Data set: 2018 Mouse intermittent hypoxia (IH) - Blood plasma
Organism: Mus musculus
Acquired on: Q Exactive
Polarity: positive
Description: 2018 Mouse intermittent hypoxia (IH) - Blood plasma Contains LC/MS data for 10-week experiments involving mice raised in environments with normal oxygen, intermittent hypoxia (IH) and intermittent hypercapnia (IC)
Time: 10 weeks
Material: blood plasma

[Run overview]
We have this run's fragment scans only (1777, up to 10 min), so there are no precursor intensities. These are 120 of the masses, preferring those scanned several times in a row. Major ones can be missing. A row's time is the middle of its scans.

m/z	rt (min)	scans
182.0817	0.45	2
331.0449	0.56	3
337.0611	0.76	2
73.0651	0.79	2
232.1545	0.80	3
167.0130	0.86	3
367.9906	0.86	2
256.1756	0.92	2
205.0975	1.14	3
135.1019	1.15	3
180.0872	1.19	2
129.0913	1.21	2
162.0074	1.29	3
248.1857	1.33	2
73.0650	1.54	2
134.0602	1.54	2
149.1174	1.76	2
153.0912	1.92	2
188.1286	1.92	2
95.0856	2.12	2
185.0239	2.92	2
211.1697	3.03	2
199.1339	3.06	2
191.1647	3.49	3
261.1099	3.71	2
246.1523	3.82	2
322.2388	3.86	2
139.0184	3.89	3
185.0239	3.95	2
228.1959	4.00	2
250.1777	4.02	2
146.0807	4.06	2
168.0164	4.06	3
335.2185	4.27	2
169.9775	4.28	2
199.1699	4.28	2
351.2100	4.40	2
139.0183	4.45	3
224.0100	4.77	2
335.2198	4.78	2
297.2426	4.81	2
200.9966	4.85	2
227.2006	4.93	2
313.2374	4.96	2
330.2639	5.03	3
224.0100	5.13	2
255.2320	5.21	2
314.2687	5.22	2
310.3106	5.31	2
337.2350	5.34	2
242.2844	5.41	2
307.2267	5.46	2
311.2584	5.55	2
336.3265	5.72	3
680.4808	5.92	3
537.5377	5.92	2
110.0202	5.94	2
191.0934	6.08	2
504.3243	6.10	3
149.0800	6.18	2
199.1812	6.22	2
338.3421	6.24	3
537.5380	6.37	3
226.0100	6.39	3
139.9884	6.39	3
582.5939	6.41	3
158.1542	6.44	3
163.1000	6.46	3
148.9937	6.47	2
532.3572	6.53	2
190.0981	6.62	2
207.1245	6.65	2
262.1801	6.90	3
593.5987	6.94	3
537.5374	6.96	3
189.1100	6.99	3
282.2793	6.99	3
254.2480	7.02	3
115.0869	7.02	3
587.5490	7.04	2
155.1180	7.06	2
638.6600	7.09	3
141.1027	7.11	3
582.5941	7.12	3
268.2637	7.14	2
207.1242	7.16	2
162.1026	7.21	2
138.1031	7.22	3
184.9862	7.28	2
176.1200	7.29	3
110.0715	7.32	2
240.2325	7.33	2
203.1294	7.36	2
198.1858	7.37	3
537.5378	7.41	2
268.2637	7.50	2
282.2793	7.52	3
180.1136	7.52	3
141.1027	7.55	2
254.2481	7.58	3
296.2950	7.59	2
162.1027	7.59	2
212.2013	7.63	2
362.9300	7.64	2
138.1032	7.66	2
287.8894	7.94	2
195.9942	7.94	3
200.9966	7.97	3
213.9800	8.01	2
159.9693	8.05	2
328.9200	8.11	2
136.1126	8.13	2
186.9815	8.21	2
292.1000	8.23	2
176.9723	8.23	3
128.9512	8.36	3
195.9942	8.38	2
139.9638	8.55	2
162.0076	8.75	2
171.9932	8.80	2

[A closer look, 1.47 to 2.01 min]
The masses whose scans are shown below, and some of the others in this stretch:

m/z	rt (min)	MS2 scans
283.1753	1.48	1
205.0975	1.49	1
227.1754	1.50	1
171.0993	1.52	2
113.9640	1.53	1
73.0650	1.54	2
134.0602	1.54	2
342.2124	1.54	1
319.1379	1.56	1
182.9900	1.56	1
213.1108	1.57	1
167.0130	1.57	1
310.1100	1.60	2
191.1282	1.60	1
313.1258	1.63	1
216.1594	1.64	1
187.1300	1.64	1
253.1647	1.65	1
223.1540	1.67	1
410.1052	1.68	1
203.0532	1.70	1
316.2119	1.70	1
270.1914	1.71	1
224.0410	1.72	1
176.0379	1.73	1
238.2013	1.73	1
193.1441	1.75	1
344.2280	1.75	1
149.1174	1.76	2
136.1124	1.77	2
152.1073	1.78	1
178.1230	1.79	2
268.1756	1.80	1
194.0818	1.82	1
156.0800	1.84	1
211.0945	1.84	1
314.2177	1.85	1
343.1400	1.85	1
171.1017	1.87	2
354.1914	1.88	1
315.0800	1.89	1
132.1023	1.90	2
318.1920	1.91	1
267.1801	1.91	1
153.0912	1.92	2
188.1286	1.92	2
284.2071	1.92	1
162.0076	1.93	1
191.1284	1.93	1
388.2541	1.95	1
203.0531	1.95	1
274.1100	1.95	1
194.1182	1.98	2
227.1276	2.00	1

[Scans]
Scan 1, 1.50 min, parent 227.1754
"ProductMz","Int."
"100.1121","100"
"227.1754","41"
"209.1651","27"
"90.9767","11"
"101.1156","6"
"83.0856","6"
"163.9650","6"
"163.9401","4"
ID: Ion formula probably C12H23N2O2+. This spectrum alone may not be enough to confirm it.
Peaks: 83.0856 C6H11+; 100.1121 C6H14N+; 209.1651 C12H21N2O+ loss of H2O; 227.1754 precursor
Candidates for C12H22N2O2 [M+H]+, with the chance of each: 1,8-diazacyclotetradecane-2,7-dione, O=C1CCCCC(=O)NCCCCCCN1: 0.11; not listed: 0.89

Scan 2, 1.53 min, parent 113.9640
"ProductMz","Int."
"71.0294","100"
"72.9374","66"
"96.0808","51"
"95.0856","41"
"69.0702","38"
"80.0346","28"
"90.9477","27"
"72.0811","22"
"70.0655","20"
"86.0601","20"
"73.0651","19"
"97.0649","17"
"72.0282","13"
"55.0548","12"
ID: Formula: undetermined. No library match.

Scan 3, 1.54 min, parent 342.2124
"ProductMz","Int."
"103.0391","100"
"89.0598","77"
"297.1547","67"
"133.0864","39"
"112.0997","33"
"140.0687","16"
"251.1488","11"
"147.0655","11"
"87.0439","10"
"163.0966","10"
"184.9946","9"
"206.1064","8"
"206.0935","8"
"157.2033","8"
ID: Likely formula C14H28O8 ([M+NH4]+, ion C14H32NO8+).
Peaks: 87.0439 C4H7O2+; 89.0598 C4H9O2+; 103.0391 C4H7O3+; 133.0864 C6H13O3+; 147.0655 C6H11O4+; 163.0966 C7H15O4+; 251.1488 C11H23O6+ loss of C3H9NO2; 297.1547 C12H25O8+ loss of C2H7N
Candidates for C14H28O8 [M+NH4]+, with the chance of each: CCOC(=O)COCCOCCOCCOCCOCCO: 0.18; not listed: 0.82

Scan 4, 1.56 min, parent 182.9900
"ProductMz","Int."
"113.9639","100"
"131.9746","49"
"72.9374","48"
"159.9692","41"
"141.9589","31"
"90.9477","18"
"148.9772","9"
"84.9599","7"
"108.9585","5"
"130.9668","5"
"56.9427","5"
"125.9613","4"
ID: Likely inorganic or metal-containing ion.

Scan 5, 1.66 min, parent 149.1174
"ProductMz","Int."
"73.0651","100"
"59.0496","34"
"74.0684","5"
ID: Likely formula C7H16O3 ([M+H]+, ion C7H17O3+).
Peaks: 59.0496 C3H7O+ loss of C4H10O2; 73.0651 C4H9O+ loss of C3H8O2

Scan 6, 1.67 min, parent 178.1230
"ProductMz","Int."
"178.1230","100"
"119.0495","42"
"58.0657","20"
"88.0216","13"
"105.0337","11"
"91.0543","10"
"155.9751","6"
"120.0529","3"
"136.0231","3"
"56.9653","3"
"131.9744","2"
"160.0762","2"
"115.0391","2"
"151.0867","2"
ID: Composition C11H16NO+; not identified further.
Peaks: 58.0657 C3H8N+; 91.0543 C7H7+ loss of C4H9NO; 105.0337 C7H5O+ loss of C4H11N; 119.0495 C8H7O+ loss of C3H9N; 178.1230 precursor

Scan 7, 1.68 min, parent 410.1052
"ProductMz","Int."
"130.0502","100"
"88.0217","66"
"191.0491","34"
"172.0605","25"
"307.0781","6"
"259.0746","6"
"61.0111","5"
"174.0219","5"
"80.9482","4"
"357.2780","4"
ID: Likely formula C14H23N3O7S2 ([M+H]+, ion C14H24N3O7S2+). Class: Carboxylic acids and derivatives.
Peaks: 61.0111 C2H5S+; 88.0217 C3H6NS+; 130.0502 C5H8NO3+; 172.0605 C7H10NO4+; 174.0219 C6H8NO3S+; 259.0746 C10H15N2O4S+; 307.0781 C11H19N2O4S2+
Candidates for C14H23N3O7S2 [M+H]+, with the chance of each: CSCSCC(NC(=O)CCC(NC(C)=O)C(=O)O)C(=O)NCC(=O)O (in silico): 0.21; CSCSCC(NC(=O)C(CCC(=O)O)NC(C)=O)C(=O)NCC(=O)O: 0.08; not listed: 0.71

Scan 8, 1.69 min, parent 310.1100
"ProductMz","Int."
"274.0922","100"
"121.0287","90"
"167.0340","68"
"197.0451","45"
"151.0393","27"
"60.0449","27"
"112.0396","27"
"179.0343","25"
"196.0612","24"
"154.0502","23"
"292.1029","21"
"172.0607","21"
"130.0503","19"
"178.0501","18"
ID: Fragments with one fitting formula: 172.0607 C7H10NO4+, 154.0502 C7H8NO3+, 130.0503 C5H8NO3+, 112.0396 C5H6NO2+, 60.0449 C2H6NO+. Formula: undetermined. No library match.

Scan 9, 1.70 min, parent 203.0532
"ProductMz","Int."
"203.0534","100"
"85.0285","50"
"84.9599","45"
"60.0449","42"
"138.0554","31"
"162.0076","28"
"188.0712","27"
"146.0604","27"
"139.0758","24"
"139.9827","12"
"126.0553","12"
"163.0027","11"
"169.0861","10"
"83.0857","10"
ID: Ion formula probably C6H12NaO6+. This scan alone may not settle the call. Some main peaks are unassigned, so the spectrum may be mixed.

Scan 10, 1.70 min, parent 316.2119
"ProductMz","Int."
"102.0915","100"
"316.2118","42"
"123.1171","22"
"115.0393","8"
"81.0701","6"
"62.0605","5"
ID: Likely formula C16H29NO5 ([M+H]+, ion C16H30NO5+). Class: Fatty Acyls.
Peaks: 62.0605 C2H8NO+; 81.0701 C6H9+; 102.0915 C5H12NO+; 115.0393 C5H7O3+; 123.1171 C9H15+; 316.2118 precursor
Candidates for C16H29NO5 [M+H]+, with the chance of each: COC(=O)CCC(=O)OCCN1C(C)(C)CC(O)CC1(C)C: 0.11; CC1(C)CC(OC(=O)CCCC(=O)O)CC(C)(C)N1CCO (in silico): 0.03; COC(=O)CCC(=O)OC1CC(C)(C)N(CCO)C(C)(C)C1 (in silico): 0.03; not listed: 0.83

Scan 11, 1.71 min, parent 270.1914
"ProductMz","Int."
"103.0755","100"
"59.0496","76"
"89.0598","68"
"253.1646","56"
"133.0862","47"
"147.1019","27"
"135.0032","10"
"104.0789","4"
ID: 2,5,8,11,14-Pentaoxahexadecan-16-ol, COCCOCCOCCOCCOCCO; C11H24O6, [M+NH4]+. No standard was run.
Peaks: 59.0496 C3H7O+; 89.0598 C4H9O2+; 103.0755 C5H11O2+ (piece *CCOCCOC); 133.0862 C6H13O3+; 147.1019 C7H15O3+ (piece *CCOCCOCCOC); 253.1646 C11H25O6+ loss of NH3
Candidates for C11H24O6 [M+NH4]+, with the chance of each: 2,5,8,11,14-Pentaoxahexadecan-16-ol, COCCOCCOCCOCCOCCO: 0.92; not listed: 0.08

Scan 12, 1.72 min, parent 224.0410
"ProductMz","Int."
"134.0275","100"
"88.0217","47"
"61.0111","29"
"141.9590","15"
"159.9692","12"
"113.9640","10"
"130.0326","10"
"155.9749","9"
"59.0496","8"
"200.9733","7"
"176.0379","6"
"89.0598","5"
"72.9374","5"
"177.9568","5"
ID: Likely formula C7H13NO3S2 ([M+H]+, ion C7H14NO3S2+). Class: Carboxylic acids and derivatives.
Peaks: 59.0496 C3H7O+; 61.0111 C2H5S+; 88.0217 C3H6NS+; 89.0598 C4H9O2+; 113.9640 C3NO2S+; 130.0326 C5H8NOS+ loss of C2H6O2S; 134.0275 C4H8NO2S+ loss of C3H6OS; 176.0379 C6H10NO3S+ loss of CH4S
Candidates for C7H13NO3S2 [M+H]+, with the chance of each: 2-acetamido-3-(methylsulfanylmethylsulfanyl)propanoic acid, CSCSCC(NC(C)=O)C(=O)O: 0.41; 2-acetamido-4-(methyldisulfanyl)butanoic acid, CSSCCC(NC(C)=O)C(=O)O: 0.04; not listed: 0.55

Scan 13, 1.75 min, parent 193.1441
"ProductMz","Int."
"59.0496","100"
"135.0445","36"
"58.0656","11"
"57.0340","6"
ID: Likely formula C9H20O4 ([M+H]+, ion C9H21O4+). Class: Organooxygen compounds.
Peaks: 57.0340 C3H5O+; 59.0496 C3H7O+
Candidates for C9H20O4 [M+H]+, with the chance of each: 2-[2-(2-hydroxypropoxy)propoxy]propan-1-ol, CC(O)COC(C)COC(C)CO: 0.18; 3-[3-(3-hydroxypropoxy)propoxy]propan-1-ol, OCCCOCCCOCCCO: 0.18; 1-[2-(2-hydroxypropoxy)propoxy]propan-2-ol, CC(O)COCC(C)OCC(C)O: 0.05; not listed: 0.59

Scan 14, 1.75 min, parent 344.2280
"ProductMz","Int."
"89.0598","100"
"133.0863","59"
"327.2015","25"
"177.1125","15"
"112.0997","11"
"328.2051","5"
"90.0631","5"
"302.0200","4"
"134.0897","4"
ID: heptaethylene glycol, OCCOCCOCCOCCOCCOCCOCCO; C14H30O8, [M+NH4]+. No standard was run. Class: Organooxygen compounds.
Peaks: 89.0598 C4H9O2+ (piece *CCOCCO); 133.0863 C6H13O3+ (piece *CCOCCOCCO); 177.1125 C8H17O4+ (piece *CCOCCOCCOCCO); 327.2015 C14H31O8+ loss of NH3
Candidates for C14H30O8 [M+NH4]+, with the chance of each: heptaethylene glycol, OCCOCCOCCOCCOCCOCCOCCO: 0.96; not listed: 0.04

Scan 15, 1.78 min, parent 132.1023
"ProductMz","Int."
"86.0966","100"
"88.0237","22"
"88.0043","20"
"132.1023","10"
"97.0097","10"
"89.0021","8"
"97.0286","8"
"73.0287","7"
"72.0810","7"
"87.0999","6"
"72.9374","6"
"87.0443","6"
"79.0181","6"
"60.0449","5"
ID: Likely formula C6H13NO2 ([M+H]+, ion C6H14NO2+).
Peaks: 60.0449 C2H6NO+ loss of C4H8O; 72.0810 C4H10N+ loss of C2H4O2; 73.0287 C3H5O2+ loss of C3H9N; 86.0966 C5H12N+ loss of CH2O2; 87.0443 C4H7O2+ loss of C2H7N; 132.1023 precursor
Candidates for C6H13NO2 [M+H]+, with the chance of each: Leucine, CC(C)CC(N)C(=O)O: 0.48; Isoleucine, CCC(C)C(N)C(=O)O: 0.08; Norleucine, CCCCC(N)C(=O)O: 0.03; not listed: 0.41

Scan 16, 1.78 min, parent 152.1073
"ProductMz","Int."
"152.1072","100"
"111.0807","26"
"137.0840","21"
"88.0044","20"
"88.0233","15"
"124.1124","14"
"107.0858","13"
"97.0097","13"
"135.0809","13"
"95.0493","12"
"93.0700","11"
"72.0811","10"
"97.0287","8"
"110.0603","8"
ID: Composition C9H14NO+; not identified further.
Peaks: 72.0811 C4H10N+ loss of C5H4O; 93.0700 C7H9+ loss of C2H5NO; 95.0493 C6H7O+ loss of C3H7N; 107.0858 C8H11+ loss of CH3NO; 110.0603 C6H8NO+ loss of C3H6; 111.0807 C7H11O+ loss of C2H3N; 124.1124 C8H14N+ loss of CO; 135.0809 C9H11O+ loss of NH3; 137.0840 C8H11NO+•; 152.1072 precursor

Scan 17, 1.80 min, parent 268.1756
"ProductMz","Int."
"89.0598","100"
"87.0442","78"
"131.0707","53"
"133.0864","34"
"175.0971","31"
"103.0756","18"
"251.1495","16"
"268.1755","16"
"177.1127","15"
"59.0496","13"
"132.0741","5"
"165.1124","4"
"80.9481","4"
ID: Likely formula C11H22O6 ([M+NH4]+, ion C11H26NO6+).
Peaks: 59.0496 C3H7O+; 87.0442 C4H7O2+; 89.0598 C4H9O2+; 103.0756 C5H11O2+; 131.0707 C6H11O3+; 133.0864 C6H13O3+; 165.1124 C7H17O4+; 175.0971 C8H15O4+; 177.1127 C8H17O4+ loss of C3H9NO2; 251.1495 C11H23O6+ loss of NH3; 268.1755 precursor
Candidates for C11H22O6 [M+NH4]+, with the chance of each: COCCOCCOCCOCCOCC=O: 0.22; methyl 3-[2-[2-(2-methoxyethoxy)ethoxy]ethoxy]propanoate, COCCOCCOCCOCCC(=O)OC: 0.14; not listed: 0.64

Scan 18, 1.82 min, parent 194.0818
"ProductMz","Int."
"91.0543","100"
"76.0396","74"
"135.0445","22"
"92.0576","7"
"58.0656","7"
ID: Phenylacetylglycine, O=C(O)CNC(=O)Cc1ccccc1; C10H11NO3, [M+H]+. No standard was run. Class: Carboxylic acids and derivatives.
Peaks: 58.0656 C3H8N+; 76.0396 C2H6NO2+; 91.0543 C7H7+ benzyl/tropylium; 135.0445 C8H7O2+ loss of C2H5NO
Candidates for C10H11NO3 [M+H]+, with the chance of each: Phenylacetylglycine, O=C(O)CNC(=O)Cc1ccccc1: 0.93; not listed: 0.07

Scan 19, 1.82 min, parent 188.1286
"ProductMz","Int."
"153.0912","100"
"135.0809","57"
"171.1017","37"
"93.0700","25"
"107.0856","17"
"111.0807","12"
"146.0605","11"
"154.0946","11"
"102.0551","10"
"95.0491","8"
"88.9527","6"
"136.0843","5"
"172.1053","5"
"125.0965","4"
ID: Likely formula C9H14O3 ([M+NH4]+, ion C9H18NO3+).
Peaks: 93.0700 C7H9+; 95.0491 C6H7O+; 107.0856 C8H11+; 111.0807 C7H11O+ loss of C2H7NO2; 125.0965 C8H13O+ loss of CH5NO2; 135.0809 C9H11O+ loss of 2 H2O + NH3; 153.0912 C9H13O2+ loss of H2O + NH3; 171.1017 C9H15O3+ loss of NH3
Candidates for C9H14O3 [M+NH4]+, with the chance of each: 5-(4-oxopentyl)oxolan-2-one, CC(=O)CCCC1CCC(=O)O1: 0.22; 6-(3-oxobutyl)oxan-2-one, CC(=O)CCC1CCCC(=O)O1: 0.04; not listed: 0.74

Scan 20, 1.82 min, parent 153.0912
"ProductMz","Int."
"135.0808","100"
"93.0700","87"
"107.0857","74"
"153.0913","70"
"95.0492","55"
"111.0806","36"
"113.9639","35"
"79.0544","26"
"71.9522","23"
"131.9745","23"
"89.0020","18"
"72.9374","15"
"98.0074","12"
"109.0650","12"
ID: Comes out with scan 19, and together they fit one molecule, C9H14O3, as [M+NH4]+ there and [M+H-H2O]+ here. So this ion is probably C9H13O2+.
Peaks: 79.0544 C6H7+ loss of C3H6O2; 93.0700 C7H9+ loss of C2H4O2; 95.0492 C6H7O+ loss of C3H6O; 107.0857 C8H11+ loss of CH2O2; 109.0650 C7H9O+ loss of C2H4O; 111.0806 C7H11O+ loss of C2H2O; 135.0808 C9H11O+ loss of H2O; 153.0913 precursor

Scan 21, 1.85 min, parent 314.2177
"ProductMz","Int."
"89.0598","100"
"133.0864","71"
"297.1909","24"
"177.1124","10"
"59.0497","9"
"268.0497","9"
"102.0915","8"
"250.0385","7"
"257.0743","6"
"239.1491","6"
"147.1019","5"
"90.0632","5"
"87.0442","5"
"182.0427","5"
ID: Likely formula C13H28O7 ([M+NH4]+, ion C13H32NO7+).
Peaks: 59.0497 C3H7O+; 87.0442 C4H7O2+; 89.0598 C4H9O2+; 133.0864 C6H13O3+; 147.1019 C7H15O3+; 239.1491 C10H23O6+ loss of C3H9NO; 297.1909 C13H29O7+ loss of NH3

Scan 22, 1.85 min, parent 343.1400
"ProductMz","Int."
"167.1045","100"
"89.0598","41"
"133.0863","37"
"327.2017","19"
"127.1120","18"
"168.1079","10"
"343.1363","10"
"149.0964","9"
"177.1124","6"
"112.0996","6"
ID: Fragments with one fitting formula: 149.0964 C10H13O+, 133.0863 C6H13O3+, 127.1120 C8H15O+, 89.0598 C4H9O2+. Often a marker: 133.0863 (polyethylene glycol unit), 89.0598 (polyethylene glycol unit); isomers are possible. Formula: undetermined. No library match.

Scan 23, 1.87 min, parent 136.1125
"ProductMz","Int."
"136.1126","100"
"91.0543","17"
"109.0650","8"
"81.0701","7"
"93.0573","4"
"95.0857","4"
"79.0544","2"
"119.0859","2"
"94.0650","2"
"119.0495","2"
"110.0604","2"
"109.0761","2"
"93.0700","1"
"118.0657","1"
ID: Composition C9H14N+; not identified further.
Peaks: 79.0544 C6H7+ loss of C3H7N; 81.0701 C6H9+ loss of C3H5N; 91.0543 C7H7+ loss of C2H7N; 93.0700 C7H9+ loss of C2H5N; 94.0650 C6H8N+ loss of C3H6; 95.0857 C7H11+ loss of C2H3N; 119.0859 C9H11+ loss of NH3; 136.1126 precursor

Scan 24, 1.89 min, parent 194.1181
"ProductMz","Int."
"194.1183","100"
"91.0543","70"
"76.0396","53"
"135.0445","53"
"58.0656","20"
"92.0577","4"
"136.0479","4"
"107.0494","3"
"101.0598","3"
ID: Composition C11H16NO2+; not identified further.
Peaks: 58.0656 C3H8N+; 76.0396 C2H6NO2+; 91.0543 C7H7+; 101.0598 C5H9O2+ loss of C6H7N; 107.0494 C7H7O+ loss of C4H9NO; 135.0445 C8H7O2+ loss of C3H9N; 194.1183 precursor

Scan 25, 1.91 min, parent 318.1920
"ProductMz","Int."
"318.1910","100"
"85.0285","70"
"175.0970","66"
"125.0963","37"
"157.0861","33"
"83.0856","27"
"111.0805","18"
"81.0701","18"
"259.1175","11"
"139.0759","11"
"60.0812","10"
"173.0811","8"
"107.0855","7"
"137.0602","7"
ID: Lipid: CAR 8:1;O2 (C15H27NO6, [M+H]+).
Peaks: 60.0812 C3H10N+; 81.0701 C6H9+; 83.0856 C6H11+; 85.0285 C4H5O2+; 107.0855 C8H11+; 111.0805 C7H11O+; 125.0963 C8H13O+; 137.0602 C8H9O2+; 139.0759 C8H11O2+; 157.0861 C8H13O3+; 173.0811 C8H13O4+; 175.0970 C8H15O4+; 259.1175 C12H19O6+ loss of C3H9N; 318.1910 precursor

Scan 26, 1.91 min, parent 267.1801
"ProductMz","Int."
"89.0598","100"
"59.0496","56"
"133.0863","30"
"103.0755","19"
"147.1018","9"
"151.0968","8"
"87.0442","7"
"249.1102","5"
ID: Likely formula C12H26O6 ([M+H]+, ion C12H27O6+). Class: Organooxygen compounds.
Peaks: 59.0496 C3H7O+; 87.0442 C4H7O2+; 89.0598 C4H9O2+; 103.0755 C5H11O2+; 133.0863 C6H13O3+; 147.1018 C7H15O3+; 151.0968 C6H15O4+
Candidates for C12H26O6 [M+H]+, with the chance of each: CC(O)COCCOCCOCCOCC(C)O: 0.08; CC(CO)OCCOCCOCCOC(C)CO: 0.05; OCCCOCCOCCOCCOCCCO: 0.05; CC(CO)OCC(C)OCCOCCOCCO (in silico): 0.04; CC(O)COC(C)COCCOCCOCCO (in silico): 0.03; not listed: 0.75

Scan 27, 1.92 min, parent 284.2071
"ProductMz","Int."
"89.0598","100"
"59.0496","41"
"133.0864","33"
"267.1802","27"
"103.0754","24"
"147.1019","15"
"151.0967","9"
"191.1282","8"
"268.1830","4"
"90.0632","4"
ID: Appears at about the same time as scan 26, and the two masses fit one molecule, C12H26O6, as [M+H]+ there and [M+NH4]+ here. The ion is then C12H30NO6+.
Peaks: 59.0496 C3H7O+; 89.0598 C4H9O2+; 103.0754 C5H11O2+; 133.0864 C6H13O3+; 147.1019 C7H15O3+; 151.0967 C6H15O4+; 191.1282 C9H19O4+; 267.1802 C12H27O6+ loss of NH3
Candidates for C12H26O6 [M+NH4]+, with the chance of each: CC(CO)OCC(C)OCCOCCOCCO (in silico): 0.05; CC(O)COC(C)COCCOCCOCCO (in silico): 0.05; COCCOCCOCCOCCOC(C)CO: 0.03; not listed: 0.87

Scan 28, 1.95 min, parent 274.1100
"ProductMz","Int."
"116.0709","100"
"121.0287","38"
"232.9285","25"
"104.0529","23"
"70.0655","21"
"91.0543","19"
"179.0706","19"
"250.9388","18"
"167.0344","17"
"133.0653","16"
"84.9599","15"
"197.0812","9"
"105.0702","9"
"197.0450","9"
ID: Ion formula probably C12H20NO4S+. This scan alone may not settle the call.
Peaks: 70.0655 C4H8N+; 91.0543 C7H7+; 104.0529 C4H10NS+; 105.0702 C8H9+; 116.0709 C5H10NO2+; 121.0287 C7H5O2+; 133.0653 C9H9O+; 167.0344 C8H7O4+; 179.0706 C10H11O3+; 197.0812 C10H13O4+ loss of C2H7NS

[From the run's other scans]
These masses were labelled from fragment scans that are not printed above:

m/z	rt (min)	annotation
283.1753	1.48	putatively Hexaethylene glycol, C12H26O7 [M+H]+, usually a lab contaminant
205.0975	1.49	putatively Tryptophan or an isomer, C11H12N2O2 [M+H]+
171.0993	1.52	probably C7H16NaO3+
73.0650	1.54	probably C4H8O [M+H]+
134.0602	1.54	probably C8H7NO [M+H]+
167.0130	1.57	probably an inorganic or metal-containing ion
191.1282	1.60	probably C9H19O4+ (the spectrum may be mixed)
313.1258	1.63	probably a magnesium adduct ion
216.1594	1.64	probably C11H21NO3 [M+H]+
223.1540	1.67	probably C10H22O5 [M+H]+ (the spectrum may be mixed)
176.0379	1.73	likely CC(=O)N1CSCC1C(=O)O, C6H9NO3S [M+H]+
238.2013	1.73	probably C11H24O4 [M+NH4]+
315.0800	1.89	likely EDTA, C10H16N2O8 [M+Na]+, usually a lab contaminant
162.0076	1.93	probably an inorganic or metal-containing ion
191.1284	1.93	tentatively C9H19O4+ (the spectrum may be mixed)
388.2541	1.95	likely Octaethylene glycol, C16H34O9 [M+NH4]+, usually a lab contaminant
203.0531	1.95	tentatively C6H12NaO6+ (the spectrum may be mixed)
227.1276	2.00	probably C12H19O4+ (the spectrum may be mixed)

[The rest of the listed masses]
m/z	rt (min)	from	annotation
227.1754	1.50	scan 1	tentatively C12H23N2O2+
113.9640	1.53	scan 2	unknown
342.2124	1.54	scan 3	probably C14H28O8 [M+NH4]+
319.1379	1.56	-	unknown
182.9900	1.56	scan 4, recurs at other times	probably an inorganic or metal-containing ion (perhaps background, or a peak's tail)
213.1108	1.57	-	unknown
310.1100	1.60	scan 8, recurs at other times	unknown (perhaps background, or a peak's tail)
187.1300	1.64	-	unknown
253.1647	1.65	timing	probably [M+H]+ of the molecule that gives 270.1914 (2,5,8,11,14-Pentaoxahexadecan-16-ol), usually a lab contaminant
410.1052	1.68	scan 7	probably C14H23N3O7S2 [M+H]+
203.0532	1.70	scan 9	tentatively C6H12NaO6+ (the spectrum may be mixed)
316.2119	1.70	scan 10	probably C16H29NO5 [M+H]+
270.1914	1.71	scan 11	2,5,8,11,14-Pentaoxahexadecan-16-ol, C11H24O6 [M+NH4]+, usually a lab contaminant
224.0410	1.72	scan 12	probably C7H13NO3S2 [M+H]+
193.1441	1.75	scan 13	probably C9H20O4 [M+H]+
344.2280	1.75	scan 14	heptaethylene glycol, C14H30O8 [M+NH4]+, usually a lab contaminant
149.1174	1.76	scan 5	probably C7H16O3 [M+H]+
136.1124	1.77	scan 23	C9H14N+
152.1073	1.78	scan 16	C9H14NO+
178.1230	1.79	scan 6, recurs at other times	C11H16NO+ (perhaps background, or a peak's tail)
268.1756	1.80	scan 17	probably C11H22O6 [M+NH4]+
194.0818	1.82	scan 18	Phenylacetylglycine, C10H11NO3 [M+H]+
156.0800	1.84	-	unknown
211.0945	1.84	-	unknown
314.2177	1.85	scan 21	probably C13H28O7 [M+NH4]+
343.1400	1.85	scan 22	unknown
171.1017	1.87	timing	probably [M+H]+ of the molecule that gives 188.1286 (C9H14O3)
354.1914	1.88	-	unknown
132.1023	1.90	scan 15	probably C6H13NO2 [M+H]+
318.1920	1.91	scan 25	CAR 8:1;O2, C15H27NO6 [M+H]+
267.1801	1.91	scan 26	probably C12H26O6 [M+H]+
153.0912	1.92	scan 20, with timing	probably [M+H-H2O]+ of the molecule that gives 188.1286 (C9H14O3)
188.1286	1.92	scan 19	probably C9H14O3 [M+NH4]+
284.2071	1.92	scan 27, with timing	probably [M+NH4]+ of the molecule that gives 267.1801 (C12H26O6)
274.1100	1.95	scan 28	tentatively C12H20NO4S+
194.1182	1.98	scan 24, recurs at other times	C11H16NO2+ (perhaps background, or a peak's tail)

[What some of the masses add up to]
- At 1.71 min, 2 masses probably come from one molecule, 2,5,8,11,14-Pentaoxahexadecan-16-ol (C11H24O6), usually a lab contaminant: 270.1914 [M+NH4]+ and 253.1647 [M+H]+.
- At 1.91 min, 2 masses probably come from one molecule, C12H26O6: 267.1801 [M+H]+ and 284.2071 [M+NH4]+.
- At 1.92 min, 3 masses probably come from one molecule, C9H14O3: 188.1286 [M+NH4]+, 171.1017 [M+H]+ and 153.0912 [M+H-H2O]+.